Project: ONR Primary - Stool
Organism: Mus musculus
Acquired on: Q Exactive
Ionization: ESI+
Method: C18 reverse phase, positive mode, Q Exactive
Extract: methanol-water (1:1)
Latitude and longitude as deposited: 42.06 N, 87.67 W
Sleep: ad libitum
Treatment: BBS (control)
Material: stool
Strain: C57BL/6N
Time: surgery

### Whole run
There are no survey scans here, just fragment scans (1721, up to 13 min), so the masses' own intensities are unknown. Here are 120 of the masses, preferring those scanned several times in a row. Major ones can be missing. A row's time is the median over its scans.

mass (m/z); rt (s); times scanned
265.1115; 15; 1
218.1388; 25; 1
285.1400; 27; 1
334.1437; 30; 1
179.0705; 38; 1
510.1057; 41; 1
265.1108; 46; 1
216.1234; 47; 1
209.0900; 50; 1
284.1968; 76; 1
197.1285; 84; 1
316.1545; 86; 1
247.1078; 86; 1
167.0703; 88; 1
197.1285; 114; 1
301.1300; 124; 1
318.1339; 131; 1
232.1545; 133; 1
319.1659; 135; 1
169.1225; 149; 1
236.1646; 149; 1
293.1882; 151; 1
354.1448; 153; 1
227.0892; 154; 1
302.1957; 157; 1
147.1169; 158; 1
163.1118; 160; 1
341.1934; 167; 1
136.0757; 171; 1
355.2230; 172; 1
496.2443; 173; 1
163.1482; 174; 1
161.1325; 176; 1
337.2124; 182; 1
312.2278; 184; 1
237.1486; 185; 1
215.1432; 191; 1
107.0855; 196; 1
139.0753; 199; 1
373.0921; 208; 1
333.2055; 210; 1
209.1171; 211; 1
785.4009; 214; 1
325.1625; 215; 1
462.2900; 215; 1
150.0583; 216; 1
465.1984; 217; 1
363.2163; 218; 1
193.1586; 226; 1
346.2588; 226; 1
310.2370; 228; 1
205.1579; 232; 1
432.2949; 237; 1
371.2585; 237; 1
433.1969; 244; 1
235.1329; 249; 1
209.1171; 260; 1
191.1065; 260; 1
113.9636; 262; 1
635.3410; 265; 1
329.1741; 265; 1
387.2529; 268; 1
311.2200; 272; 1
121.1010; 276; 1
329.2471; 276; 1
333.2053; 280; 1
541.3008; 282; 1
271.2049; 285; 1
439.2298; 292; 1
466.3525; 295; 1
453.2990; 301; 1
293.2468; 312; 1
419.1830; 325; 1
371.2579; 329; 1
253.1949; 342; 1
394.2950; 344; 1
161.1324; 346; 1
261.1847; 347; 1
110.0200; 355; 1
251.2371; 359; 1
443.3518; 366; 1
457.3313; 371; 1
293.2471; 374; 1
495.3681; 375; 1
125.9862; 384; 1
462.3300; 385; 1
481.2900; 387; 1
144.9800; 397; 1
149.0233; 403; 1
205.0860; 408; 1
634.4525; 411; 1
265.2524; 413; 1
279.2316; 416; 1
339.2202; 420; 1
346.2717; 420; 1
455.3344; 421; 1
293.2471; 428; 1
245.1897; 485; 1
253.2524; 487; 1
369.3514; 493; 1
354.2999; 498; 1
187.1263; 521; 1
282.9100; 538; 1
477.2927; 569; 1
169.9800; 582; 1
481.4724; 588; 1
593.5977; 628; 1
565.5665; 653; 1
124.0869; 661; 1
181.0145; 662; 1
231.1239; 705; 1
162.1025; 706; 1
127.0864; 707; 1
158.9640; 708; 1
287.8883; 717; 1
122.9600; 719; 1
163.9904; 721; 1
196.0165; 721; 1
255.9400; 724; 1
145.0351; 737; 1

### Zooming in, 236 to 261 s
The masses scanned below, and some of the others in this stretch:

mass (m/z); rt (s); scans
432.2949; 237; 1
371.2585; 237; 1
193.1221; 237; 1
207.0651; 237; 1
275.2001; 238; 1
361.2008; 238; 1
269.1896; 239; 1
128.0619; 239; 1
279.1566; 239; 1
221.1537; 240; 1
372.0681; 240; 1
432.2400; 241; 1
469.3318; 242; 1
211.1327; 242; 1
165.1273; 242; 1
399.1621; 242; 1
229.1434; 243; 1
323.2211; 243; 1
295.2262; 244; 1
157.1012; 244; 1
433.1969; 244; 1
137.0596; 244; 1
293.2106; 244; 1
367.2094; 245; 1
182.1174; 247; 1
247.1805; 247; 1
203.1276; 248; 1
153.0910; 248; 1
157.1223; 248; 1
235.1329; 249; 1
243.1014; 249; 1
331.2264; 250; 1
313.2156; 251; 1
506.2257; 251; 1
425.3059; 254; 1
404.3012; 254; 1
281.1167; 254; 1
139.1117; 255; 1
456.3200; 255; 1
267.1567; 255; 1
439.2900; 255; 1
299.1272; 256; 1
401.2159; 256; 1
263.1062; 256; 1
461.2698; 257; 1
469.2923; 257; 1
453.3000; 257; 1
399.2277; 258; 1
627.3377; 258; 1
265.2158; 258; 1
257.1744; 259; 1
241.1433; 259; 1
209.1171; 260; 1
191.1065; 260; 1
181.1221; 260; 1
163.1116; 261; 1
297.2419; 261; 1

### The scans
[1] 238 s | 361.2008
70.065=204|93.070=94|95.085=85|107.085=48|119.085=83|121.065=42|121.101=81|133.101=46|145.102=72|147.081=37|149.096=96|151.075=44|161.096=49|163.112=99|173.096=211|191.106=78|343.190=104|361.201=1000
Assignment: Losses from the precursor: H2O to 343.190. By mass alone: 163.112 C11H15O+, 149.096 C10H13O+, 145.102 C11H13+, 133.101 C10H13+, 121.101 C9H13+, 121.065 C8H9O+, 119.085 C9H11+, 107.085 C8H11+, 95.085 C7H11+, 93.070 C7H9+, 70.065 C4H8N+. No formula scored well. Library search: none.

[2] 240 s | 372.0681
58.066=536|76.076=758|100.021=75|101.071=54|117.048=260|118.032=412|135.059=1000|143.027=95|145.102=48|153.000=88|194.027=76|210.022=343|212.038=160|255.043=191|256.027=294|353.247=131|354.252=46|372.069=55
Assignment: Ion C14H18N3O5S2+, likely [M+H]+ of C14H17N3O5S2; structure open. Estimated probability 0.80. Class: Benzothiazines.
Candidates for C14H17N3O5S2 [M+H]+, with the chance of each: CC(O)CNC(=S)NC(=O)C1=C(O)c2ccccc2S(=O)(=O)N1C (in silico), p=12%; something else, p=88%
Peak assignments: 372.069 = C14H18N3O5S2+ precursor; 256.027 = C10H10NO5S+ loss of C4H8N2S; 255.043 = C10H11N2O4S+ loss of C4H7NOS; 212.038 = C9H10NO3S+ loss of C5H8N2O2S; 210.022 = C9H8NO3S+ loss of C5H10N2O2S; 194.027 = C9H8NO2S+ loss of C5H10N2O3S; 153.000 = C7H5O2S+; 145.102 = C11H13+; 143.027 = C5H7N2OS+; 135.059 = C4H11N2OS+; 118.032 = C4H8NOS+; 117.048 = C4H9N2S+; 101.071 = C4H9N2O+; 100.021 = C4H6NS+; 76.076 = C3H10NO+; 58.066 = C3H8N+

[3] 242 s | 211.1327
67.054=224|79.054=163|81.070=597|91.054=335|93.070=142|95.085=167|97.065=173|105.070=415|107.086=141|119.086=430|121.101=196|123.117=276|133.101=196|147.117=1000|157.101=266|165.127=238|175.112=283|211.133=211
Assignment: A weak lead: FA 12:2;O2, C12H20O4, [M+H-H2O]+. Estimated probability 0.51.
Peak assignments: 211.133 = C12H19O3+ precursor; 175.112 = C12H15O+ loss of 2 H2O; 165.127 = C11H17O+ loss of CH2O2; 157.101 = C12H13+ loss of 3 H2O; 147.117 = C11H15+ loss of CH2O2 + H2O; 133.101 = C10H13+ loss of C2H6O3; 123.117 = C9H15+ loss of C3H4O3; 121.101 = C9H13+ loss of C3H6O3; 119.086 = C9H11+ loss of C3H8O3; 107.086 = C8H11+ loss of C4H8O3; 105.070 = C8H9+ loss of C4H10O3; 97.065 = C6H9O+ loss of C6H10O2; 95.085 = C7H11+ loss of C5H8O3; 93.070 = C7H9+ loss of C5H10O3; 91.054 = C7H7+ loss of C5H12O3; 81.070 = C6H9+ loss of C6H10O3; 79.054 = C6H7+ loss of C6H12O3; 67.054 = C5H7+ loss of C7H12O3

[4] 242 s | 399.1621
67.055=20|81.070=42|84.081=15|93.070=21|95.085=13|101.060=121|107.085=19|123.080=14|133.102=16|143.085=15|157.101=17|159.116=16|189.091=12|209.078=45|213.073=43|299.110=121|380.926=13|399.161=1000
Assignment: By mass alone: 159.116 C12H15+, 157.101 C12H13+, 143.085 C11H11+, 133.102 C10H13+, 123.080 C8H11O+, 107.085 C8H11+, 101.060 C5H9O2+, 95.085 C7H11+, 93.070 C7H9+, 84.081 C5H10N+, 81.070 C6H9+, 67.055 C5H7+. No formula scored well. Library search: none.

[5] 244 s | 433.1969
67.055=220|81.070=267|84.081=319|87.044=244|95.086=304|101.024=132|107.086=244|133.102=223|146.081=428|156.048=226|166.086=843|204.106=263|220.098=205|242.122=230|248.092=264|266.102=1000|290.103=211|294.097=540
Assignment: Tentative composition C22H29N2O7+. Estimated probability 0.53.
Peak assignments: 294.097 = C14H16NO6+ loss of C8H13NO; 290.103 = C15H16NO5+ loss of C7H13NO2; 266.102 = C13H16NO5+ loss of C9H13NO2; 248.092 = C13H14NO4+ loss of C9H15NO3; 166.086 = C9H12NO2+; 146.081 = C6H12NO3+; 133.102 = C10H13+; 107.086 = C8H11+; 101.024 = C4H5O3+; 95.086 = C7H11+; 87.044 = C4H7O2+; 84.081 = C5H10N+; 81.070 = C6H9+; 67.055 = C5H7+

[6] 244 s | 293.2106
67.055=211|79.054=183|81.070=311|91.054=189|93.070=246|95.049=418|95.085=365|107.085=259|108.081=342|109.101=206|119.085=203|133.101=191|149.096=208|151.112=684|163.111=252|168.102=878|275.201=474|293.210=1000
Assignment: The ion is C18H29O3+. Estimated probability 1.00. Class: Fatty Acyls.
Peak assignments: 293.210 = C18H29O3+ precursor; 275.201 = C18H27O2+ loss of H2O; 163.111 = C11H15O+ loss of C7H14O2; 151.112 = C10H15O+ loss of C8H14O2; 149.096 = C10H13O+ loss of C8H16O2; 133.101 = C10H13+ loss of C8H16O3; 119.085 = C9H11+ loss of C9H18O3; 109.101 = C8H13+ loss of C10H16O3; 107.085 = C8H11+ loss of C10H18O3; 95.085 = C7H11+ loss of C11H18O3; 95.049 = C6H7O+ loss of C12H22O2; 93.070 = C7H9+; 91.054 = C7H7+; 81.070 = C6H9+; 79.054 = C6H7+; 67.055 = C5H7+

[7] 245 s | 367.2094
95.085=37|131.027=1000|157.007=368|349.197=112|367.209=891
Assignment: Tentative composition C18H32NaO6+. A better scan would help confirm this. Some main peaks are unassigned, so the spectrum may be mixed.

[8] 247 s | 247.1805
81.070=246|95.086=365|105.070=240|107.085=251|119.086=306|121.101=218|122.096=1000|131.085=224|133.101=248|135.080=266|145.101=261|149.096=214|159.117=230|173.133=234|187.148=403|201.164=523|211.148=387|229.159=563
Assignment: The ion is C15H23N2O+. A better scan would help confirm this. Estimated probability 0.96.
Peak assignments: 187.148 = C14H19+ loss of CH4N2O; 173.133 = C13H17+ loss of C2H6N2O; 159.117 = C12H15+ loss of C3H8N2O; 149.096 = C10H13O+ loss of C5H10N2; 145.101 = C11H13+ loss of C4H10N2O; 135.080 = C9H11O+ loss of C6H12N2; 133.101 = C10H13+ loss of C5H10N2O; 131.085 = C10H11+ loss of C5H12N2O; 122.096 = C8H12N+ loss of C7H11NO; 121.101 = C9H13+ loss of C6H10N2O; 119.086 = C9H11+ loss of C6H12N2O; 107.085 = C8H11+ loss of C7H12N2O; 105.070 = C8H9+ loss of C7H14N2O; 95.086 = C7H11+ loss of C8H12N2O; 81.070 = C6H9+ loss of C9H14N2O

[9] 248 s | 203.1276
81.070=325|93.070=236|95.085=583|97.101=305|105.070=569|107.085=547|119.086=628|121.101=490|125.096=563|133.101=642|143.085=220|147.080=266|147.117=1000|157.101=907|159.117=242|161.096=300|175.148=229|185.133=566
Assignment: Ion C10H19O4+, likely [M+H]+ of C10H18O4; structure open. Estimated probability 0.95.
Candidates for C10H18O4 [M+H]+, with the chance of each: COC(=O)CCCCCCCC(=O)O, p=15%; Sebacic acid, O=C(O)CCCCCCCCC(=O)O, p=15%; something else, p=70%
Peak assignments: 125.096 = C8H13O+ loss of C2H6O3; 121.101 = C9H13+; 119.086 = C9H11+; 107.085 = C8H11+; 105.070 = C8H9+; 97.101 = C7H13+ loss of C3H6O4; 95.085 = C7H11+ loss of C3H8O4; 93.070 = C7H9+; 81.070 = C6H9+ loss of C4H10O4

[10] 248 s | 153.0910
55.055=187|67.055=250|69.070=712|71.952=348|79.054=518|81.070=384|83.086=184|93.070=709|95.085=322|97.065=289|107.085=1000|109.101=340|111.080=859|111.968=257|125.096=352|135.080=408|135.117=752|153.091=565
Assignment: Ion C9H13O2+, likely [M+H]+ of C9H12O2; structure open. Estimated probability 0.75.
Candidates for C9H12O2 [M+H]+, with the chance of each: 2-Propenyl 2,4-hexadienoate, C=CCOC(=O)C=CC=CC, p=7%; [(2Z,4Z)-hepta-2,4,6-trienyl] acetate, C=CC=CC=CCOC(C)=O, p=4%; something else, p=89%
Peak assignments: 153.091 = C9H13O2+ precursor; 135.080 = C9H11O+ loss of H2O; 125.096 = C8H13O+ loss of CO; 111.080 = C7H11O+ loss of C2H2O; 109.101 = C8H13+ loss of CO2; 107.085 = C8H11+ loss of CH2O2; 97.065 = C6H9O+ loss of C3H4O; 95.085 = C7H11+ loss of C2H2O2; 93.070 = C7H9+ loss of C2H4O2; 83.086 = C6H11+ loss of C3H2O2; 81.070 = C6H9+ loss of C3H4O2; 79.054 = C6H7+ loss of C3H6O2; 69.070 = C5H9+ loss of C4H4O2; 67.055 = C5H7+ loss of C4H6O2; 55.055 = C4H7+ loss of C5H6O2

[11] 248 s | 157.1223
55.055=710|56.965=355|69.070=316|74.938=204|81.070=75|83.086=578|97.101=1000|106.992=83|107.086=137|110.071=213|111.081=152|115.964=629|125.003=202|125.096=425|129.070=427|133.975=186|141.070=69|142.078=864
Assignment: Tentative composition C9H17O2+. Estimated probability 0.74.
Peak assignments: 125.096 = C8H13O+ loss of CH4O; 111.081 = C7H11O+ loss of C2H6O; 107.086 = C8H11+; 97.101 = C7H13+ loss of C2H4O2; 83.086 = C6H11+ loss of C3H6O2; 81.070 = C6H9+ loss of C3H8O2; 69.070 = C5H9+ loss of C4H8O2; 55.055 = C4H7+ loss of C5H10O2

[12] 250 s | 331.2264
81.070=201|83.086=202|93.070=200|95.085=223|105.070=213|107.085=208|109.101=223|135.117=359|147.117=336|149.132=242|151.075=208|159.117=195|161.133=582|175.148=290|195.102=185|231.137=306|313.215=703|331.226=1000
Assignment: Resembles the [M+H-H2O]+ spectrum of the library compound (CC(CC(=O)O)C1CCC2C3CC(O)C4CC(O)CCC4(C)C3CCC12C, m/z 361.2737); the precursor differs by -C2H6. That gives C21H31O3+. The scaffold is a hypothesis.
Peak assignments: 331.226 = C21H31O3+ precursor; 313.215 = C21H29O2+ loss of H2O; 231.137 = C15H19O2+ loss of C6H12O; 175.148 = C13H19+ loss of C8H12O3; 161.133 = C12H17+ loss of C9H14O3; 159.117 = C12H15+ loss of C9H16O3; 151.075 = C9H11O2+ loss of C12H20O; 149.132 = C11H17+ loss of C10H14O3; 147.117 = C11H15+ loss of C10H16O3; 135.117 = C10H15+ loss of C11H16O3; 109.101 = C8H13+; 107.085 = C8H11+; 105.070 = C8H9+; 95.085 = C7H11+

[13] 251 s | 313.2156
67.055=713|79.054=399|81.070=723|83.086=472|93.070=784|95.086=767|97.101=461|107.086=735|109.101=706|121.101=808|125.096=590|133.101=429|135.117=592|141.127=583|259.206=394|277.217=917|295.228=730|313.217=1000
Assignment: The ion is C21H29O2+. Estimated probability 0.99.
Peak assignments: 313.217 = C21H29O2+ precursor; 259.206 = C18H27O+ loss of C3H2O; 141.127 = C9H17O+ loss of C12H12O; 135.117 = C10H15+ loss of C11H14O2; 133.101 = C10H13+ loss of C11H16O2; 125.096 = C8H13O+ loss of C13H16O; 121.101 = C9H13+ loss of C12H16O2; 109.101 = C8H13+; 107.086 = C8H11+; 97.101 = C7H13+; 95.086 = C7H11+; 93.070 = C7H9+; 83.086 = C6H11+; 81.070 = C6H9+; 79.054 = C6H7+; 67.055 = C5H7+

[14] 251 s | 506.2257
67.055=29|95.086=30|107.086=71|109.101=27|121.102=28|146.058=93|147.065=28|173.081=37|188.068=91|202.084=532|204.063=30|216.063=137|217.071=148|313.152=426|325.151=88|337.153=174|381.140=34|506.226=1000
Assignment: Ion C26H33N3NaO6+, likely [M+Na]+ of C26H33N3O6; structure open. Estimated probability 0.83.
Peak assignments: 506.226 = C26H33N3NaO6+ precursor; 337.153 = C18H22N2NaO3+ loss of C8H11NO3; 325.151 = C17H22N2NaO3+ loss of C9H11NO3; 313.152 = C16H22N2NaO3+ loss of C10H11NO3; 217.071 = C9H13O6+; 216.063 = C10H11NNaO3+; 204.063 = C9H11NNaO3+; 202.084 = C10H13NNaO2+; 188.068 = C9H11NNaO2+; 173.081 = C8H13O4+; 147.065 = C6H11O4+; 146.058 = C7H9NNaO+; 121.102 = C9H13+; 109.101 = C8H13+; 107.086 = C8H11+; 95.086 = C7H11+; 67.055 = C5H7+

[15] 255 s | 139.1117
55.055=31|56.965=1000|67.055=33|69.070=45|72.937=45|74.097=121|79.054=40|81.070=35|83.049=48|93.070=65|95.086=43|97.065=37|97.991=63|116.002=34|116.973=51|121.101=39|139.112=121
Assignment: The ion is C9H15O+. Some main peaks are unassigned, so the spectrum may be mixed.

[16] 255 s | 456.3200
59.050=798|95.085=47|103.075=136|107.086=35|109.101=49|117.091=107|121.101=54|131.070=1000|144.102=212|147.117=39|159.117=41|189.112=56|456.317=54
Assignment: By mass alone: 144.102 C7H14NO2+, 131.070 C6H11O3+, 121.101 C9H13+, 117.091 C6H13O2+, 103.075 C5H11O2+, 59.050 C3H7O+. No formula scored well. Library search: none.

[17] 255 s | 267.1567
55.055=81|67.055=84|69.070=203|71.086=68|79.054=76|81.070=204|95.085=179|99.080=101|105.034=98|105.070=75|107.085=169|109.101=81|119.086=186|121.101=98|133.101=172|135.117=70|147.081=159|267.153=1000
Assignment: By mass alone: 109.101 C8H13+, 99.080 C6H11O+, 95.085 C7H11+, 81.070 C6H9+, 71.086 C5H11+, 69.070 C5H9+, 67.055 C5H7+, 55.055 C4H7+. No formula scored well. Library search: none.

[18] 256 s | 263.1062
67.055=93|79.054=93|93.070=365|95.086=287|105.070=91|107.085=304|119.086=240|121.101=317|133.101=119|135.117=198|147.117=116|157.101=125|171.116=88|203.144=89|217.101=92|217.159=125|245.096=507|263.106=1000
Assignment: The ion is C18H15O2+.

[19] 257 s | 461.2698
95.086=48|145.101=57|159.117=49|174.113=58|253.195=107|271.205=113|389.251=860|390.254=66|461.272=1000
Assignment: Tentative composition C21H42NaO9+. This ion alone may not settle the call. Estimated probability 0.51.
Peak assignments: 461.272 = C21H42NaO9+ precursor; 389.251 = C18H38NaO7+ loss of C3H4O2; 271.205 = C19H27O+; 253.195 = C19H25+; 159.117 = C12H15+; 145.101 = C11H13+; 95.086 = C7H11+

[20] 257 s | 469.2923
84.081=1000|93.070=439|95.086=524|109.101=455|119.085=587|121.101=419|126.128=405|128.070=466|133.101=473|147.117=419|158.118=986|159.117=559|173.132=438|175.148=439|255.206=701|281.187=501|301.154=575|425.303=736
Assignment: Losses from the precursor: CO2 to 425.303. By mass alone: 173.132 C13H17+, 159.117 C12H15+, 158.118 C8H16NO2+, 147.117 C11H15+, 133.101 C10H13+, 128.070 C6H10NO2+, 126.128 C8H16N+, 121.101 C9H13+, 119.085 C9H11+, 109.101 C8H13+, 95.086 C7H11+, 93.070 C7H9+, 84.081 C5H10N+. No formula scored well. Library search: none.

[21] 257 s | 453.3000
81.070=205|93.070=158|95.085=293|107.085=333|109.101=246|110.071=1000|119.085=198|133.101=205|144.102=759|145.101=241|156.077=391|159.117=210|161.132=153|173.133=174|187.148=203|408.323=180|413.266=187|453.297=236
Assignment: Tentative composition C29H41O4+. A better scan would help confirm this. Estimated probability 0.89.
Peak assignments: 453.297 = C29H41O4+ precursor; 187.148 = C14H19+; 173.133 = C13H17+; 161.132 = C12H17+; 159.117 = C12H15+; 145.101 = C11H13+; 133.101 = C10H13+; 119.085 = C9H11+; 109.101 = C8H13+; 107.085 = C8H11+; 95.085 = C7H11+; 93.070 = C7H9+; 81.070 = C6H9+

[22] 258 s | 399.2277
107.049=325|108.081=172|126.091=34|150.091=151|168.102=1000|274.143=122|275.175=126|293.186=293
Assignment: Ion C23H31N2O4+, likely [M+H]+ of C23H30N2O4; structure open. Estimated probability 0.85.
Peak assignments: 293.186 = C16H25N2O3+ loss of C7H6O; 275.175 = C16H23N2O2+ loss of C7H8O2; 274.143 = C16H20NO3+ loss of C7H11NO; 168.102 = C9H14NO2+; 150.091 = C9H12NO+; 108.081 = C7H10N+; 107.049 = C7H7O+

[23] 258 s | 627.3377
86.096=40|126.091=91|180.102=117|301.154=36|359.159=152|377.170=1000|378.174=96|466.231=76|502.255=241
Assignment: Tentative composition C33H47N4O8+. Estimated probability 0.63.
Peak assignments: 502.255 = C26H36N3O7+ loss of C7H11NO; 377.170 = C19H25N2O6+; 359.159 = C19H23N2O5+; 180.102 = C10H14NO2+; 126.091 = C7H12NO+; 86.096 = C5H12N+

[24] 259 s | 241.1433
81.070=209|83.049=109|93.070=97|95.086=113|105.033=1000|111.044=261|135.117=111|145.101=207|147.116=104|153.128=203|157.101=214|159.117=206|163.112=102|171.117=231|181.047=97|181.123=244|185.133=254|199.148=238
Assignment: Ion C13H21O4+, likely [M+H]+ of C13H20O4; structure open. Estimated probability 0.73.
Peak assignments: 181.123 = C11H17O2+ loss of C2H4O2; 163.112 = C11H15O+ loss of C2H6O3; 159.117 = C12H15+; 157.101 = C12H13+; 153.128 = C10H17O+ loss of C3H4O3; 147.116 = C11H15+ loss of C2H6O4; 145.101 = C11H13+; 135.117 = C10H15+ loss of C3H6O4; 111.044 = C6H7O2+ loss of C7H14O2; 105.033 = C7H5O+; 95.086 = C7H11+ loss of C6H10O4; 93.070 = C7H9+ loss of C6H12O4; 83.049 = C5H7O+ loss of C8H14O3; 81.070 = C6H9+ loss of C7H12O4

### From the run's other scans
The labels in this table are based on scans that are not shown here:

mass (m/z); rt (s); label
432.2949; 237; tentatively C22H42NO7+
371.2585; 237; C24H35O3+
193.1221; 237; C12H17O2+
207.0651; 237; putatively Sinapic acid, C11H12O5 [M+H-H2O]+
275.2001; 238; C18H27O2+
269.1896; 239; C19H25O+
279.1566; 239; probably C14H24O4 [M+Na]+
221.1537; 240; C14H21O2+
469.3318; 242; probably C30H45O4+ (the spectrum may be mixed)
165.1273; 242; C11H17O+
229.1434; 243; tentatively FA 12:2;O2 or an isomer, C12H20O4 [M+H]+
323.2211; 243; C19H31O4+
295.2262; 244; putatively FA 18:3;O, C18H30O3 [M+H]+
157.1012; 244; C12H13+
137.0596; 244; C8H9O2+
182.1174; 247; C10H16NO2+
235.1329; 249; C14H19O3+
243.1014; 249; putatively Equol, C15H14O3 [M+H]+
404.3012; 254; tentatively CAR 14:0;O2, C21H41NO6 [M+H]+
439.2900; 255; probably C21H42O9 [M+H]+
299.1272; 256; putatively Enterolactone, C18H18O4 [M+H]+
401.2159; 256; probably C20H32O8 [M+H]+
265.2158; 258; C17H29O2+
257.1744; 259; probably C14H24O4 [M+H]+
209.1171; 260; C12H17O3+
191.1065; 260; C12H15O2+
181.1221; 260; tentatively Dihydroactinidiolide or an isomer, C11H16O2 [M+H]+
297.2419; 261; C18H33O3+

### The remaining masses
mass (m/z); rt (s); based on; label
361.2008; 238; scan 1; unassigned
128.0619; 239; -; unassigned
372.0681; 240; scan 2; probably C14H17N3O5S2 [M+H]+
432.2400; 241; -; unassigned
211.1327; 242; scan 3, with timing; probably [M+H-H2O]+ of the molecule that gives 229.1434 (tentatively FA 12:2;O2 or an isomer)
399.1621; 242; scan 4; unassigned
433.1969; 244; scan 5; tentatively C22H29N2O7+
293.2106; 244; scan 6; C18H29O3+
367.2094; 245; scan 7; tentatively C18H32NaO6+ (the spectrum may be mixed)
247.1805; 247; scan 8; probably C15H23N2O+
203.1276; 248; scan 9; probably C10H18O4 [M+H]+
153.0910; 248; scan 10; probably C9H12O2 [M+H]+
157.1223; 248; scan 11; tentatively C9H17O2+
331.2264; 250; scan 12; C21H31O3+
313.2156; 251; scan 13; C21H29O2+
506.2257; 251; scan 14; probably C26H33N3O6 [M+Na]+
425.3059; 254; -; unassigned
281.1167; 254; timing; probably [M+H-H2O]+ of the molecule that gives 299.1272 (putatively Enterolactone)
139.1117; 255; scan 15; probably C9H15O+ (the spectrum may be mixed)
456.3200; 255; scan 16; unassigned
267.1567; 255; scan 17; unassigned
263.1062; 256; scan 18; probably C18H15O2+
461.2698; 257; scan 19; tentatively C21H42NaO9+
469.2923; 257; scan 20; unassigned
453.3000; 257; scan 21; tentatively C29H41O4+
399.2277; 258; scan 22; probably C23H30N2O4 [M+H]+
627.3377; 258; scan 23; tentatively C33H47N4O8+
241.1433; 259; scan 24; probably C13H20O4 [M+H]+
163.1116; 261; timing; probably [M+H-H2O]+ of the molecule that gives 181.1221 (tentatively Dihydroactinidiolide or an isomer)

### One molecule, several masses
- At 243 s, 2 masses probably come from one molecule, tentatively FA 12:2;O2 or an isomer (C12H20O4): 229.1434 [M+H]+ and 211.1327 [M+H-H2O]+.
- At 256 s, 2 masses probably come from one molecule, putatively Enterolactone (C18H18O4): 299.1272 [M+H]+ and 281.1167 [M+H-H2O]+.
- At 260 s, 2 masses probably come from one molecule, tentatively Dihydroactinidiolide or an isomer (C11H16O2): 181.1221 [M+H]+ and 163.1116 [M+H-H2O]+.